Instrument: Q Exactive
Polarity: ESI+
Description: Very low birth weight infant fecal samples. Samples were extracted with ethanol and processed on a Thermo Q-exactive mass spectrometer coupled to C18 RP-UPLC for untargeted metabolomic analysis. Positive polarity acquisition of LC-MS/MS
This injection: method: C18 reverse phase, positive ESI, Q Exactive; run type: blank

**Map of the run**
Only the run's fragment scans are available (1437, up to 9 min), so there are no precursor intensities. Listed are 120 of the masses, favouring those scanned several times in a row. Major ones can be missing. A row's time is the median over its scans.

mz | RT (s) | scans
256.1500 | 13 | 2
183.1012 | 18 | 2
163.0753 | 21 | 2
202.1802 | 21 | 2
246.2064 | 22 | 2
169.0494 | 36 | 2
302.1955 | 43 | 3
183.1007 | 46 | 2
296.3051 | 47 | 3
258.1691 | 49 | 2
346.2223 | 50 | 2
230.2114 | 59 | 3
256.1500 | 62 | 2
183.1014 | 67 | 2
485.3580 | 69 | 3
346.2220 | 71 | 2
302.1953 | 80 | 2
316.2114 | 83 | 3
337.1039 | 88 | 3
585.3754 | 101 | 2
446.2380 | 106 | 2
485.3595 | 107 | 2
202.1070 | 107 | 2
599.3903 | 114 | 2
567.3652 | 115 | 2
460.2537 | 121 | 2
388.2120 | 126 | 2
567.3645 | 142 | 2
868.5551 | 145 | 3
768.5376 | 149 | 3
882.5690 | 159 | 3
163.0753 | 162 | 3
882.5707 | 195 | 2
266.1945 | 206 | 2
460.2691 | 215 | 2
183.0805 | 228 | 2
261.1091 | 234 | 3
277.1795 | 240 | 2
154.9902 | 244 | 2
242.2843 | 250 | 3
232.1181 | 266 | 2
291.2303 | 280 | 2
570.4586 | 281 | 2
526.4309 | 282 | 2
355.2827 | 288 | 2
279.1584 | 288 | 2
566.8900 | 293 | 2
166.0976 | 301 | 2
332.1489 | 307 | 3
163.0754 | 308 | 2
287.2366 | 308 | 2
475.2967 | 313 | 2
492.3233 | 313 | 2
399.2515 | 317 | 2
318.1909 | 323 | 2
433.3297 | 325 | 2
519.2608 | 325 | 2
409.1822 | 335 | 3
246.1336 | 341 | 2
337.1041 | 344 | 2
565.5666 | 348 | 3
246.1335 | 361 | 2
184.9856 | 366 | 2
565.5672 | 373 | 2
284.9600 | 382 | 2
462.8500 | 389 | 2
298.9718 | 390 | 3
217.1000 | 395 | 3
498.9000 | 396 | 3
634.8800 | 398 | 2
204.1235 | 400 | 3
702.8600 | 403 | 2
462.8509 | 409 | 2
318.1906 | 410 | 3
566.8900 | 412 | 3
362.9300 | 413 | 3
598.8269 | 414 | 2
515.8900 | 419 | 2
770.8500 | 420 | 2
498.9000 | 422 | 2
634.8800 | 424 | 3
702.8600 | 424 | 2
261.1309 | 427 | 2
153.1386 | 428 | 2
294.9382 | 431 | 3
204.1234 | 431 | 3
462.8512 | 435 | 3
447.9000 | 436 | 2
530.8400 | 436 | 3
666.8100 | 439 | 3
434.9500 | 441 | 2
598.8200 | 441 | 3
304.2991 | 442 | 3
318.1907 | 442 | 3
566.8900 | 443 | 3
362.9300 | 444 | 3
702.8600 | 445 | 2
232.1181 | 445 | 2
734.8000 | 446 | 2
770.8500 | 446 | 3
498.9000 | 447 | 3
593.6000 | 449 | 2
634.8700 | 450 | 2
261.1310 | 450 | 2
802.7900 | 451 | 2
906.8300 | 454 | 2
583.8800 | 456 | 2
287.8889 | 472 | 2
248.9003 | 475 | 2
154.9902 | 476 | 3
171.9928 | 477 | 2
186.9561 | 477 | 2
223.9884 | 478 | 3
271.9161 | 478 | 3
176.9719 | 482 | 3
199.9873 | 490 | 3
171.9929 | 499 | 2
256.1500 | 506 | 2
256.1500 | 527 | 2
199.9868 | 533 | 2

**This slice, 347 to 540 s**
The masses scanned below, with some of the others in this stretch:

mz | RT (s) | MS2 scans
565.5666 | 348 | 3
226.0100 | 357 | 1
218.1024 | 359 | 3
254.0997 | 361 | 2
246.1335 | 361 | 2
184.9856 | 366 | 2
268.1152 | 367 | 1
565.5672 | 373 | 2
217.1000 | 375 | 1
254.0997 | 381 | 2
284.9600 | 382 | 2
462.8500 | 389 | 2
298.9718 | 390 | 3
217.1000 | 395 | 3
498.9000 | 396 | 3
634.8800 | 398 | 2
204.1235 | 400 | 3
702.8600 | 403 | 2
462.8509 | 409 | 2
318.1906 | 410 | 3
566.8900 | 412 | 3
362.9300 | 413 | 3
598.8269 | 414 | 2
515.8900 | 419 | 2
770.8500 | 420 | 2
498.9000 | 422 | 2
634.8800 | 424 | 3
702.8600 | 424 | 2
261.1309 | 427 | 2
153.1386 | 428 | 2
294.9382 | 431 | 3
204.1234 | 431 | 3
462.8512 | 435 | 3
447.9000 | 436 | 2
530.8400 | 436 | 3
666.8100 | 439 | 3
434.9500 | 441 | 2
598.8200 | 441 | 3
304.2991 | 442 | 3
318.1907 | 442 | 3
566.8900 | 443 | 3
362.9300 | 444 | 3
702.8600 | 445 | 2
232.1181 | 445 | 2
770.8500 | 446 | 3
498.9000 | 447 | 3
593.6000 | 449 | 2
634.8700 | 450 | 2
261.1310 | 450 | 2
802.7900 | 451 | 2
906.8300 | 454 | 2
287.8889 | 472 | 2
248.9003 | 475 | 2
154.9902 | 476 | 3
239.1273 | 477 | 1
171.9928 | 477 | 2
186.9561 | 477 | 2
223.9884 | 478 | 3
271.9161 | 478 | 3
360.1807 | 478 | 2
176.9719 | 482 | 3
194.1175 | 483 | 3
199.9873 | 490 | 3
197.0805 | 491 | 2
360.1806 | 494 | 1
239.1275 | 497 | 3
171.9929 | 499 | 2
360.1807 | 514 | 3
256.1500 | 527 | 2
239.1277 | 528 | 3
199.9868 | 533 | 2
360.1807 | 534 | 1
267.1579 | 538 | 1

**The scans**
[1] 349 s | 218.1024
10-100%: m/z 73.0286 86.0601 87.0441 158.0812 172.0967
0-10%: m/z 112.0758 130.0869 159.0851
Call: C9H16NO5+; most likely C9H15NO5 as [M+H]+. No structure assigned.
Peak formulas, by exact mass: 172.0967 C8H14NO3+ (loss of CH2O2) | 158.0812 C7H12NO3+ (loss of C2H4O2) | 87.0441 C4H7O2+ | 86.0601 C4H8NO+ | 73.0286 C3H5O2+
Candidates for C9H15NO5 [M+H]+, with the chance of each: 2-[2-acetyloxyethyl(formyl)amino]ethyl acetate, CC(=O)OCCN(C=O)CCOC(C)=O (0.11) | something else (0.89)

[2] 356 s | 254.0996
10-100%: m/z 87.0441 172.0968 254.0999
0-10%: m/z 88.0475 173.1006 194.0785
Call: [M+Na]+ of C10H17NO5; best candidate, uncertain: 2-[acetyl(2-acetyloxyethyl)amino]ethyl acetate, CC(=O)OCCN(CCOC(C)=O)C(C)=O. Likely class: Carboxylic acids and derivatives.
Peak formulas, by exact mass: 254.0999 precursor | 194.0785 C8H13NNaO3+ (loss of C2H4O2) | 172.0968 C8H14NO3+ (loss of C2H3NaO2) | 87.0441 C4H7O2+
Candidates for C10H17NO5 [M+Na]+, with the chance of each: 2-[acetyl(2-acetyloxyethyl)amino]ethyl acetate, CC(=O)OCCN(CCOC(C)=O)C(C)=O (0.65) | something else (0.35)

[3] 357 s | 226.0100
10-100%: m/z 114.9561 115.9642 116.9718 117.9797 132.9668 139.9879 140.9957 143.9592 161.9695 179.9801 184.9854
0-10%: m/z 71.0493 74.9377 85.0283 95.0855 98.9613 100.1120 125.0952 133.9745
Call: Likely inorganic or metal-containing ion.

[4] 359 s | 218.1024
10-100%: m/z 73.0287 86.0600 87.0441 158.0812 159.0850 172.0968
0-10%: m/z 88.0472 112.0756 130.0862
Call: C9H16NO5+; most likely C9H15NO5 as [M+H]+. No structure assigned.
Peak formulas, by exact mass: 172.0968 C8H14NO3+ (loss of CH2O2) | 158.0812 C7H12NO3+ (loss of C2H4O2) | 112.0756 C6H10NO+ | 87.0441 C4H7O2+ | 86.0600 C4H8NO+ | 73.0287 C3H5O2+
Candidates for C9H15NO5 [M+H]+, with the chance of each: 2-[2-acetyloxyethyl(formyl)amino]ethyl acetate, CC(=O)OCCN(C=O)CCOC(C)=O (0.11) | something else (0.89)

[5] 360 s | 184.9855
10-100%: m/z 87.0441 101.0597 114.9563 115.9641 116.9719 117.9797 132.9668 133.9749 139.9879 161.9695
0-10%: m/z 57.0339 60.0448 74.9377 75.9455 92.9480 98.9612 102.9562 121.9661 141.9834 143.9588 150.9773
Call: Likely inorganic or metal-containing ion.

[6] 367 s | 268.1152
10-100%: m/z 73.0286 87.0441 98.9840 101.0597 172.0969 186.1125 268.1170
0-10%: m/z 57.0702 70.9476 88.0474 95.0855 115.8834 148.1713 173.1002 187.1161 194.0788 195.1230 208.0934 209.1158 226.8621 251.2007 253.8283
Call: C11H19NNaO5+; most likely C11H19NO5 as [M+Na]+. No structure assigned. Likely class: Carboxylic acids and derivatives. Another ion of the same compound would help confirm this.
Peak formulas, by exact mass: 268.1170 precursor | 186.1125 C9H16NO3+ (loss of C2H3NaO2) | 172.0969 C8H14NO3+ (loss of C3H5NaO2) | 101.0597 C5H9O2+ | 87.0441 C4H7O2+ | 73.0286 C3H5O2+

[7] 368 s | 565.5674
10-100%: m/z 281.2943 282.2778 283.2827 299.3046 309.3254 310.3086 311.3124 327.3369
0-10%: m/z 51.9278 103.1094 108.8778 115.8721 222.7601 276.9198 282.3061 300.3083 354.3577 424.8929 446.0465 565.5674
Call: Likely N-[2-(hexadecanoylamino)ethyl]octadecanamide, CCCCCCCCCCCCCCCCCC(=O)NCCNC(=O)CCCCCCCCCCCCCCC or a close isomer (C36H72N2O2, [M+H]+). Likely class: Fatty Acyls.
Peak formulas, by exact mass: 565.5674 precursor | 327.3369 C20H43N2O+ | 310.3086 C20H40NO+ | 309.3254 C20H41N2+ | 299.3046 C18H39N2O+ | 282.2778 C18H36NO+ | 281.2943 C18H37N2+

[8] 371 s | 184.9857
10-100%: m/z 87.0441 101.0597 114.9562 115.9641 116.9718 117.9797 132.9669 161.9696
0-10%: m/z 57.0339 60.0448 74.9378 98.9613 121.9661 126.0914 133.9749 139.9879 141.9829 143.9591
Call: Likely inorganic or metal-containing ion.

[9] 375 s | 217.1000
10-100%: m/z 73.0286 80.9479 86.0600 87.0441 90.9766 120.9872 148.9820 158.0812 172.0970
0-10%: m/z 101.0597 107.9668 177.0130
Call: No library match. No confident formula. Low-mass fragments fit 87.0441 C4H7O2+, 86.0600 C4H8NO+, 73.0286 C3H5O2+.

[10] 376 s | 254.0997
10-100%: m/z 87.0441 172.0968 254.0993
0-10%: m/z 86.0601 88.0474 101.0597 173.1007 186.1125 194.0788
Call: [M+Na]+ of C10H17NO5; best candidate, uncertain: 2-[acetyl(2-acetyloxyethyl)amino]ethyl acetate, CC(=O)OCCN(CCOC(C)=O)C(C)=O. Likely class: Carboxylic acids and derivatives.
Peak formulas, by exact mass: 254.0993 precursor | 194.0788 C8H13NNaO3+ (loss of C2H4O2) | 172.0968 C8H14NO3+ (loss of C2H3NaO2) | 87.0441 C4H7O2+
Candidates for C10H17NO5 [M+Na]+, with the chance of each: 2-[acetyl(2-acetyloxyethyl)amino]ethyl acetate, CC(=O)OCCN(CCOC(C)=O)C(C)=O (0.65) | something else (0.35)

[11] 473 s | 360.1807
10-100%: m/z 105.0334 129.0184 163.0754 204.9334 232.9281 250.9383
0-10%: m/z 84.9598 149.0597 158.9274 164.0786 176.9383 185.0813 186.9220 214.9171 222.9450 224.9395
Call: Composition C20H26NO5+; not identified further.
Peak formulas, by exact mass: 163.0754 C10H11O2+ | 149.0597 C9H9O2+ | 129.0184 C5H5O4+ | 105.0334 C7H5O+

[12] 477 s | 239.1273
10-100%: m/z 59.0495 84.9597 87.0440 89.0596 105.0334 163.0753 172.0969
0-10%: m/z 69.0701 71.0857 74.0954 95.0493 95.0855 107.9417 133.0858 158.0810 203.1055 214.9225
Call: C13H19O4+; most likely C13H18O4 as [M+H]+. No structure assigned.
Peak formulas, by exact mass: 203.1055 C13H15O2+ (loss of 2 H2O) | 163.0753 C10H11O2+ (loss of C3H8O2) | 133.0858 C6H13O3+ | 105.0334 C7H5O+ | 95.0855 C7H11+ | 95.0493 C6H7O+ | 89.0596 C4H9O2+ | 87.0440 C4H7O2+ | 71.0857 C5H11+ | 69.0701 C5H9+ | 59.0495 C3H7O+
Candidates for C13H18O4 [M+H]+, with the chance of each: 2-[2-(2-methoxyethoxy)ethoxy]-1-phenylethanone, COCCOCCOCC(=O)c1ccccc1 (0.14) | 1-(2-hydroxypropoxy)propan-2-yl benzoate, CC(O)COCC(C)OC(=O)c1ccccc1 (0.09) | something else (0.77)

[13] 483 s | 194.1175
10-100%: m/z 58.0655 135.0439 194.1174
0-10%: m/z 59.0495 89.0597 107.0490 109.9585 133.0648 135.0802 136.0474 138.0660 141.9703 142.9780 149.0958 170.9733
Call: Composition C11H16NO2+; not identified further.
Peak formulas, by exact mass: 194.1174 precursor | 135.0439 C8H7O2+ (loss of C3H9N) | 107.0490 C7H7O+ (loss of C4H9NO) | 59.0495 C3H7O+ | 58.0655 C3H8N+
Candidates, with the chance of each: 4-[2-(methylamino)propyl]benzoic acid, CNC(C)Cc1ccc(C(=O)O)cc1 as [M+H]+ (0.06) | 3,4-Methylenedioxy-N-methylamphetamine (MDMA), CNC(C)Cc1ccc2c(c1)OCO2 as [M+H]+ (0.06) | (4-carboxyphenyl)methyl-trimethylazanium, C[N+](C)(C)Cc1ccc(C(=O)O)cc1 as [M]+ (0.05) | something else (0.83)

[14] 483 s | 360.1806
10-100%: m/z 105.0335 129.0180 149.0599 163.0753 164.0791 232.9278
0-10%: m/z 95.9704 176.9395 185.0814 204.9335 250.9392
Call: C20H26NO5+; most likely C20H22O5 as [M+NH4]+. No structure assigned. Likely class: Benzene and substituted derivatives.
Peak formulas, by exact mass: 185.0814 C9H13O4+ | 163.0753 C10H11O2+ | 149.0599 C9H9O2+ | 129.0180 C5H5O4+ | 105.0335 C7H5O+

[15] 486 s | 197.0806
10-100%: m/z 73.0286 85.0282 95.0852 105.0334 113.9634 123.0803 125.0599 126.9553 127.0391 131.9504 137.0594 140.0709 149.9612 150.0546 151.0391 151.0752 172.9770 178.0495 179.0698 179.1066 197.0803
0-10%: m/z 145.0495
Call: Composition C10H13O4+; not identified further.
Peak formulas, by exact mass: 197.0803 precursor | 179.0698 C10H11O3+ (loss of H2O) | 151.0752 C9H11O2+ (loss of CH2O2) | 151.0391 C8H7O3+ (loss of C2H6O) | 145.0495 C6H9O4+ (loss of C4H4) | 137.0594 C8H9O2+ (loss of C2H4O2) | 127.0391 C6H7O3+ (loss of C4H6O) | 125.0599 C7H9O2+ (loss of C3H4O2) | 123.0803 C8H11O+ (loss of C2H2O3) | 105.0334 C7H5O+ (loss of C3H8O3) | 95.0852 C7H11+ | 85.0282 C4H5O2+ | 73.0286 C3H5O2+
Candidates for C10H12O4 [M+H]+, with the chance of each: Cantharidin, CC12C(=O)OC(=O)C1(C)C1CCC2O1 (0.10) | Xanthoxylin, COc1cc(O)c(C(C)=O)c(OC)c1 (0.06) | 4-ethoxy-2-hydroxy-6-methylbenzoic acid, CCOc1cc(C)c(C(=O)O)c(O)c1 (0.04) | something else (0.80)

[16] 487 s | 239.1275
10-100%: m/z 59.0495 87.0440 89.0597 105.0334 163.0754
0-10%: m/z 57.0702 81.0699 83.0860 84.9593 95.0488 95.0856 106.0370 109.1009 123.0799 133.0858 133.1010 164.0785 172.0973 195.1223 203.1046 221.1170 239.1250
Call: C13H19O4+; most likely C13H18O4 as [M+H]+. No structure assigned.
Peak formulas, by exact mass: 239.1250 precursor | 221.1170 C13H17O3+ (loss of H2O) | 203.1046 C13H15O2+ (loss of 2 H2O) | 163.0754 C10H11O2+ (loss of C3H8O2) | 133.1010 C10H13+ | 133.0858 C6H13O3+ | 123.0799 C8H11O+ | 109.1009 C8H13+ | 105.0334 C7H5O+ | 95.0856 C7H11+ | 95.0488 C6H7O+ | 89.0597 C4H9O2+ | 87.0440 C4H7O2+ | 83.0860 C6H11+ | 81.0699 C6H9+ | 59.0495 C3H7O+ | 57.0702 C4H9+
Candidates for C13H18O4 [M+H]+, with the chance of each: 2-[2-(2-methoxyethoxy)ethoxy]-1-phenylethanone, COCCOCCOCC(=O)c1ccccc1 (0.14) | 1-(2-hydroxypropoxy)propan-2-yl benzoate, CC(O)COCC(C)OC(=O)c1ccccc1 (0.09) | something else (0.77)

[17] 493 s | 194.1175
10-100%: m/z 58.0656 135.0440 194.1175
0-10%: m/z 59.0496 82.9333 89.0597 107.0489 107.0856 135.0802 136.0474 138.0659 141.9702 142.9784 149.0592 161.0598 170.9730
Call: Composition C11H16NO2+; not identified further.
Peak formulas, by exact mass: 194.1175 precursor | 135.0802 C9H11O+ (loss of C2H5NO) | 135.0440 C8H7O2+ (loss of C3H9N) | 107.0489 C7H7O+ (loss of C4H9NO) | 59.0496 C3H7O+ | 58.0656 C3H8N+
Candidates, with the chance of each: 4-[2-(methylamino)propyl]benzoic acid, CNC(C)Cc1ccc(C(=O)O)cc1 as [M+H]+ (0.06) | 3,4-Methylenedioxy-N-methylamphetamine (MDMA), CNC(C)Cc1ccc2c(c1)OCO2 as [M+H]+ (0.06) | (4-carboxyphenyl)methyl-trimethylazanium, C[N+](C)(C)Cc1ccc(C(=O)O)cc1 as [M]+ (0.05) | something else (0.83)

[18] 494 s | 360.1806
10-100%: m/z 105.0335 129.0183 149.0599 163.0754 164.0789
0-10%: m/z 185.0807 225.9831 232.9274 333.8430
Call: C20H26NO5+; most likely C20H22O5 as [M+NH4]+. No structure assigned.
Peak formulas, by exact mass: 185.0807 C9H13O4+ | 163.0754 C10H11O2+ | 149.0599 C9H9O2+ | 129.0183 C5H5O4+ | 105.0335 C7H5O+

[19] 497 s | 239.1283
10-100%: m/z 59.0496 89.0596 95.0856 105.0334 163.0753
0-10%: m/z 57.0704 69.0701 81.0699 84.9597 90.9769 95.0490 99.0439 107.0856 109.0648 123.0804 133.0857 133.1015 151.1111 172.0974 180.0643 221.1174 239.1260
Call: C13H19O4+; most likely C13H18O4 as [M+H]+. No structure assigned. Likely class: Benzene and substituted derivatives.
Peak formulas, by exact mass: 239.1260 precursor | 221.1174 C13H17O3+ (loss of H2O) | 163.0753 C10H11O2+ (loss of C3H8O2) | 151.1111 C10H15O+ (loss of C3H4O3) | 133.1015 C10H13+ | 133.0857 C6H13O3+ | 123.0804 C8H11O+ | 109.0648 C7H9O+ | 107.0856 C8H11+ | 105.0334 C7H5O+ | 99.0439 C5H7O2+ | 95.0856 C7H11+ | 95.0490 C6H7O+ | 89.0596 C4H9O2+ | 81.0699 C6H9+ | 69.0701 C5H9+ | 59.0496 C3H7O+ | 57.0704 C4H9+
Candidates for C13H18O4 [M+H]+, with the chance of each: 1-(2-hydroxypropoxy)propan-2-yl benzoate, CC(O)COCC(C)OC(=O)c1ccccc1 (0.10) | something else (0.90)

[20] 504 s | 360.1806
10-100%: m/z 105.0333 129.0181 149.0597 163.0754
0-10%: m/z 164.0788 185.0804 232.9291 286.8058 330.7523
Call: C20H26NO5+; most likely C20H22O5 as [M+NH4]+. No structure assigned. Likely class: Benzene and substituted derivatives.
Peak formulas, by exact mass: 185.0804 C9H13O4+ | 163.0754 C10H11O2+ | 149.0597 C9H9O2+ | 129.0181 C5H5O4+ | 105.0333 C7H5O+

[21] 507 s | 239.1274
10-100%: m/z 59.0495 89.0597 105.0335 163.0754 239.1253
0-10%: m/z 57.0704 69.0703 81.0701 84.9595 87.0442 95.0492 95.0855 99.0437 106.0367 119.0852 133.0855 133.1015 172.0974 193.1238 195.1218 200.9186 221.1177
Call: C13H19O4+; most likely C13H18O4 as [M+H]+. No structure assigned.
Peak formulas, by exact mass: 239.1253 precursor | 221.1177 C13H17O3+ (loss of H2O) | 193.1238 C12H17O2+ (loss of CH2O2) | 163.0754 C10H11O2+ (loss of C3H8O2) | 133.1015 C10H13+ | 133.0855 C6H13O3+ | 119.0852 C9H11+ | 105.0335 C7H5O+ | 99.0437 C5H7O2+ | 95.0855 C7H11+ | 95.0492 C6H7O+ | 89.0597 C4H9O2+ | 87.0442 C4H7O2+ | 81.0701 C6H9+ | 69.0703 C5H9+ | 59.0495 C3H7O+ | 57.0704 C4H9+
Candidates for C13H18O4 [M+H]+, with the chance of each: 2-[2-(2-methoxyethoxy)ethoxy]-1-phenylethanone, COCCOCCOCC(=O)c1ccccc1 (0.14) | 1-(2-hydroxypropoxy)propan-2-yl benzoate, CC(O)COCC(C)OC(=O)c1ccccc1 (0.09) | something else (0.77)

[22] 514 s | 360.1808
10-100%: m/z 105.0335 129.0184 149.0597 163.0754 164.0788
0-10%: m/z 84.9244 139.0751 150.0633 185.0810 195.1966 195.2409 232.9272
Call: C20H26NO5+; most likely C20H22O5 as [M+NH4]+. No structure assigned. Likely class: Benzene and substituted derivatives.
Peak formulas, by exact mass: 185.0810 C9H13O4+ | 163.0754 C10H11O2+ | 149.0597 C9H9O2+ | 129.0184 C5H5O4+ | 105.0335 C7H5O+

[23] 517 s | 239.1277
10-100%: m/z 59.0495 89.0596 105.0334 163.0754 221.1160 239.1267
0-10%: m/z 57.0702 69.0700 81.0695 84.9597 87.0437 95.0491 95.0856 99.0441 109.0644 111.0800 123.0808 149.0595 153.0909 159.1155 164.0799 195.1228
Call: C13H19O4+; most likely C13H18O4 as [M+H]+. No structure assigned.
Peak formulas, by exact mass: 239.1267 precursor | 221.1160 C13H17O3+ (loss of H2O) | 163.0754 C10H11O2+ (loss of C3H8O2) | 159.1155 C12H15+ (loss of CH4O4) | 153.0909 C9H13O2+ (loss of C4H6O2) | 149.0595 C9H9O2+ (loss of C4H10O2) | 123.0808 C8H11O+ | 111.0800 C7H11O+ | 109.0644 C7H9O+ | 105.0334 C7H5O+ | 99.0441 C5H7O2+ | 95.0856 C7H11+ | 95.0491 C6H7O+ | 89.0596 C4H9O2+ | 87.0437 C4H7O2+ | 81.0695 C6H9+ | 69.0700 C5H9+ | 59.0495 C3H7O+ | 57.0702 C4H9+
Candidates for C13H18O4 [M+H]+, with the chance of each: 2-[2-(2-methoxyethoxy)ethoxy]-1-phenylethanone, COCCOCCOCC(=O)c1ccccc1 (0.14) | 1-(2-hydroxypropoxy)propan-2-yl benzoate, CC(O)COCC(C)OC(=O)c1ccccc1 (0.09) | something else (0.77)

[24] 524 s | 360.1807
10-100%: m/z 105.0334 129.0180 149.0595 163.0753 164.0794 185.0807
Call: C20H26NO5+; most likely C20H22O5 as [M+NH4]+. No structure assigned.
Peak formulas, by exact mass: 185.0807 C9H13O4+ | 163.0753 C10H11O2+ | 149.0595 C9H9O2+ | 129.0180 C5H5O4+ | 105.0334 C7H5O+

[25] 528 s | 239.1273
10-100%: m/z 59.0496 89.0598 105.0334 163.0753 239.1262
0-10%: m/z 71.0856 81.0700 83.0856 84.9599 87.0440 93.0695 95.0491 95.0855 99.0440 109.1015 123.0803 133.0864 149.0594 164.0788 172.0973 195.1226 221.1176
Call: C13H19O4+; most likely C13H18O4 as [M+H]+. No structure assigned. Likely class: Benzene and substituted derivatives.
Peak formulas, by exact mass: 239.1262 precursor | 221.1176 C13H17O3+ (loss of H2O) | 163.0753 C10H11O2+ (loss of C3H8O2) | 149.0594 C9H9O2+ (loss of C4H10O2) | 133.0864 C6H13O3+ | 123.0803 C8H11O+ | 109.1015 C8H13+ | 105.0334 C7H5O+ | 99.0440 C5H7O2+ | 95.0855 C7H11+ | 95.0491 C6H7O+ | 93.0695 C7H9+ | 89.0598 C4H9O2+ | 87.0440 C4H7O2+ | 83.0856 C6H11+ | 81.0700 C6H9+ | 71.0856 C5H11+ | 59.0496 C3H7O+

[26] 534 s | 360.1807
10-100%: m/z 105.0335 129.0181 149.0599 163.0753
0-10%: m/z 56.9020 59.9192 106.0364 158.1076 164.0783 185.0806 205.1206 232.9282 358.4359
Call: C20H26NO5+; most likely C20H22O5 as [M+NH4]+. No structure assigned. Likely class: Benzene and substituted derivatives.
Peak formulas, by exact mass: 185.0806 C9H13O4+ | 163.0753 C10H11O2+ | 149.0599 C9H9O2+ | 129.0181 C5H5O4+ | 105.0335 C7H5O+

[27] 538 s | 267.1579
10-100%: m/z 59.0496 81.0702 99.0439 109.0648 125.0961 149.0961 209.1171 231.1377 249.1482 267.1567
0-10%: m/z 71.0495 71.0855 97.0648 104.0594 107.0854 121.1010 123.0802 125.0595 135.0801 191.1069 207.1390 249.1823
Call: Composition C15H23O4+; not identified further.
Peak formulas, by exact mass: 267.1567 precursor | 249.1482 C15H21O3+ (loss of H2O) | 231.1377 C15H19O2+ (loss of 2 H2O) | 209.1171 C12H17O3+ (loss of C3H6O) | 207.1390 C13H19O2+ (loss of C2H4O2) | 191.1069 C12H15O2+ (loss of C3H8O2) | 149.0961 C10H13O+ | 135.0801 C9H11O+ | 125.0961 C8H13O+ | 125.0595 C7H9O2+ | 123.0802 C8H11O+ | 121.1010 C9H13+ | 109.0648 C7H9O+ | 107.0854 C8H11+ | 99.0439 C5H7O2+ | 97.0648 C6H9O+ | 81.0702 C6H9+ | 71.0855 C5H11+ | 71.0495 C4H7O+ | 59.0496 C3H7O+
Candidates, with the chance of each: Dihydroartemisinin, CC1CCC2C(C)C(O)OC3OC4(C)CCC1C32OO4 as [M+H-H2O]+ (0.06) | CC1=COC2OC3(C)CCC4C(C)CCC1C24OO3 as [M+H]+ (0.06) | something else (0.88)

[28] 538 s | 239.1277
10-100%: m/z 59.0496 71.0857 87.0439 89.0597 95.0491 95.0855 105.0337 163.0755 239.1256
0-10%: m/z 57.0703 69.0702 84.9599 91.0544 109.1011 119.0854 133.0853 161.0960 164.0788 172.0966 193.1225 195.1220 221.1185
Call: C13H19O4+; most likely C13H18O4 as [M+H]+. No structure assigned.
Peak formulas, by exact mass: 239.1256 precursor | 221.1185 C13H17O3+ (loss of H2O) | 193.1225 C12H17O2+ (loss of CH2O2) | 163.0755 C10H11O2+ (loss of C3H8O2) | 161.0960 C11H13O+ (loss of C2H6O3) | 133.0853 C6H13O3+ | 119.0854 C9H11+ | 109.1011 C8H13+ | 105.0337 C7H5O+ | 95.0855 C7H11+ | 95.0491 C6H7O+ | 91.0544 C7H7+ | 89.0597 C4H9O2+ | 87.0439 C4H7O2+ | 71.0857 C5H11+ | 69.0702 C5H9+ | 59.0496 C3H7O+ | 57.0703 C4H9+
Candidates for C13H18O4 [M+H]+, with the chance of each: 2-[2-(2-methoxyethoxy)ethoxy]-1-phenylethanone, COCCOCCOCC(=O)c1ccccc1 (0.14) | 1-(2-hydroxypropoxy)propan-2-yl benzoate, CC(O)COCC(C)OC(=O)c1ccccc1 (0.09) | something else (0.77)

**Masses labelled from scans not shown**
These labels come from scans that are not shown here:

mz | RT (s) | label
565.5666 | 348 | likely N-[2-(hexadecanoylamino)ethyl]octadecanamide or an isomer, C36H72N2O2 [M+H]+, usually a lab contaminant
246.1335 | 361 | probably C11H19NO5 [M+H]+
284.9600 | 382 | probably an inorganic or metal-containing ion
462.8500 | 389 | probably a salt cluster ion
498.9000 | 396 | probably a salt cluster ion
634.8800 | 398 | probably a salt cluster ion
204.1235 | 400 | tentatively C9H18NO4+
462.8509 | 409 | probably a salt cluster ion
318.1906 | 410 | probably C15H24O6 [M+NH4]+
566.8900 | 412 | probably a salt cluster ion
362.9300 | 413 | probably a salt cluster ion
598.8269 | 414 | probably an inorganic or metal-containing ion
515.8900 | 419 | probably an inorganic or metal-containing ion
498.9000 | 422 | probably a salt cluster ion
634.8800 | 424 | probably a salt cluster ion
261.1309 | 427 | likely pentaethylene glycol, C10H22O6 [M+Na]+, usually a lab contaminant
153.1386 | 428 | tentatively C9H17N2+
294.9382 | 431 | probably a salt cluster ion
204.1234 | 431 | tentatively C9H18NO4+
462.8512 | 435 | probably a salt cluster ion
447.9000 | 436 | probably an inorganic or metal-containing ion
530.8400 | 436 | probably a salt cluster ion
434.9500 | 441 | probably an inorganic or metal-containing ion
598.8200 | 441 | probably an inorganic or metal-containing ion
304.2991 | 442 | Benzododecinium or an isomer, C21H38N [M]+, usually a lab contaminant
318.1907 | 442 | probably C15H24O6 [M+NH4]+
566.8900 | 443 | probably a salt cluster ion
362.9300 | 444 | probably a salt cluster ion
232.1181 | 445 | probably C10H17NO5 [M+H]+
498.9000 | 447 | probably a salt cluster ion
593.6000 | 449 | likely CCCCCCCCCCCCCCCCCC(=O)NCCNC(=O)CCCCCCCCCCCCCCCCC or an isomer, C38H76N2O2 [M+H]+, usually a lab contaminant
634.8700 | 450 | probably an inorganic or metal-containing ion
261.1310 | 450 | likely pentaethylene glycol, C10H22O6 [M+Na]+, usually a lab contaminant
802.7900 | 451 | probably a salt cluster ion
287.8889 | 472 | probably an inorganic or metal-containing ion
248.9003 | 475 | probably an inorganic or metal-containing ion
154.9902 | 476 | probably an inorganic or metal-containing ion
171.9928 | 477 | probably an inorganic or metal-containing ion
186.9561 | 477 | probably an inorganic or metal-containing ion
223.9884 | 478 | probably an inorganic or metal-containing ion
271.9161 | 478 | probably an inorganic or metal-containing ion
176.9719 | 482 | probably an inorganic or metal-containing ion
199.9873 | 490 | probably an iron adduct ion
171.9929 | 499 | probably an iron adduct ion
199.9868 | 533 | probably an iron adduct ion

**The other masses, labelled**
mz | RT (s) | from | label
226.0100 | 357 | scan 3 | probably an inorganic or metal-containing ion
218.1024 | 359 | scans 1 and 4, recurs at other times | probably C9H15NO5 [M+H]+ (perhaps background, or a peak's tail)
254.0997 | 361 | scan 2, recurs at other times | tentatively 2-[acetyl(2-acetyloxyethyl)amino]ethyl acetate, C10H17NO5 [M+Na]+, usually a lab contaminant (perhaps background, or a peak's tail)
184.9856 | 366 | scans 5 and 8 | probably an inorganic or metal-containing ion
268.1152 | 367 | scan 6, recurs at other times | probably C11H19NO5 [M+Na]+ (perhaps background, or a peak's tail)
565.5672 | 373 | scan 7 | likely N-[2-(hexadecanoylamino)ethyl]octadecanamide or an isomer, C36H72N2O2 [M+H]+, usually a lab contaminant
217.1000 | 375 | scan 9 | unknown
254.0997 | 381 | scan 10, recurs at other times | tentatively 2-[acetyl(2-acetyloxyethyl)amino]ethyl acetate, C10H17NO5 [M+Na]+, usually a lab contaminant (perhaps background, or a peak's tail)
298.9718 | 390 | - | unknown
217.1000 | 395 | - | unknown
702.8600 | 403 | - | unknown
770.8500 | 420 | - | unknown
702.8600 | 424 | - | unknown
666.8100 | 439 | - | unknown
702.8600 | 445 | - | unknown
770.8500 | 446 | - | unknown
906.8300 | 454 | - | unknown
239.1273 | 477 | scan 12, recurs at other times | probably C13H18O4 [M+H]+ (perhaps background, or a peak's tail)
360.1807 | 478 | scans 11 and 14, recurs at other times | probably C20H22O5 [M+NH4]+ (perhaps background, or a peak's tail)
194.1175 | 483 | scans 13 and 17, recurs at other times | C11H16NO2+ (perhaps background, or a peak's tail)
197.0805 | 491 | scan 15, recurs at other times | C10H13O4+ (perhaps background, or a peak's tail)
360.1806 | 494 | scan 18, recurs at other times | probably C20H22O5 [M+NH4]+ (perhaps background, or a peak's tail)
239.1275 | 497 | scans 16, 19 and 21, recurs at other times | probably C13H18O4 [M+H]+ (perhaps background, or a peak's tail)
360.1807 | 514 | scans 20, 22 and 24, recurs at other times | probably C20H22O5 [M+NH4]+ (perhaps background, or a peak's tail)
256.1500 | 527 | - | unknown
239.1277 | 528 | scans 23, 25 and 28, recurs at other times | probably C13H18O4 [M+H]+ (perhaps background, or a peak's tail)
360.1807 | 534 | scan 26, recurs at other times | probably C20H22O5 [M+NH4]+ (perhaps background, or a peak's tail)
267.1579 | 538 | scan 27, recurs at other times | C15H23O4+ (perhaps background, or a peak's tail)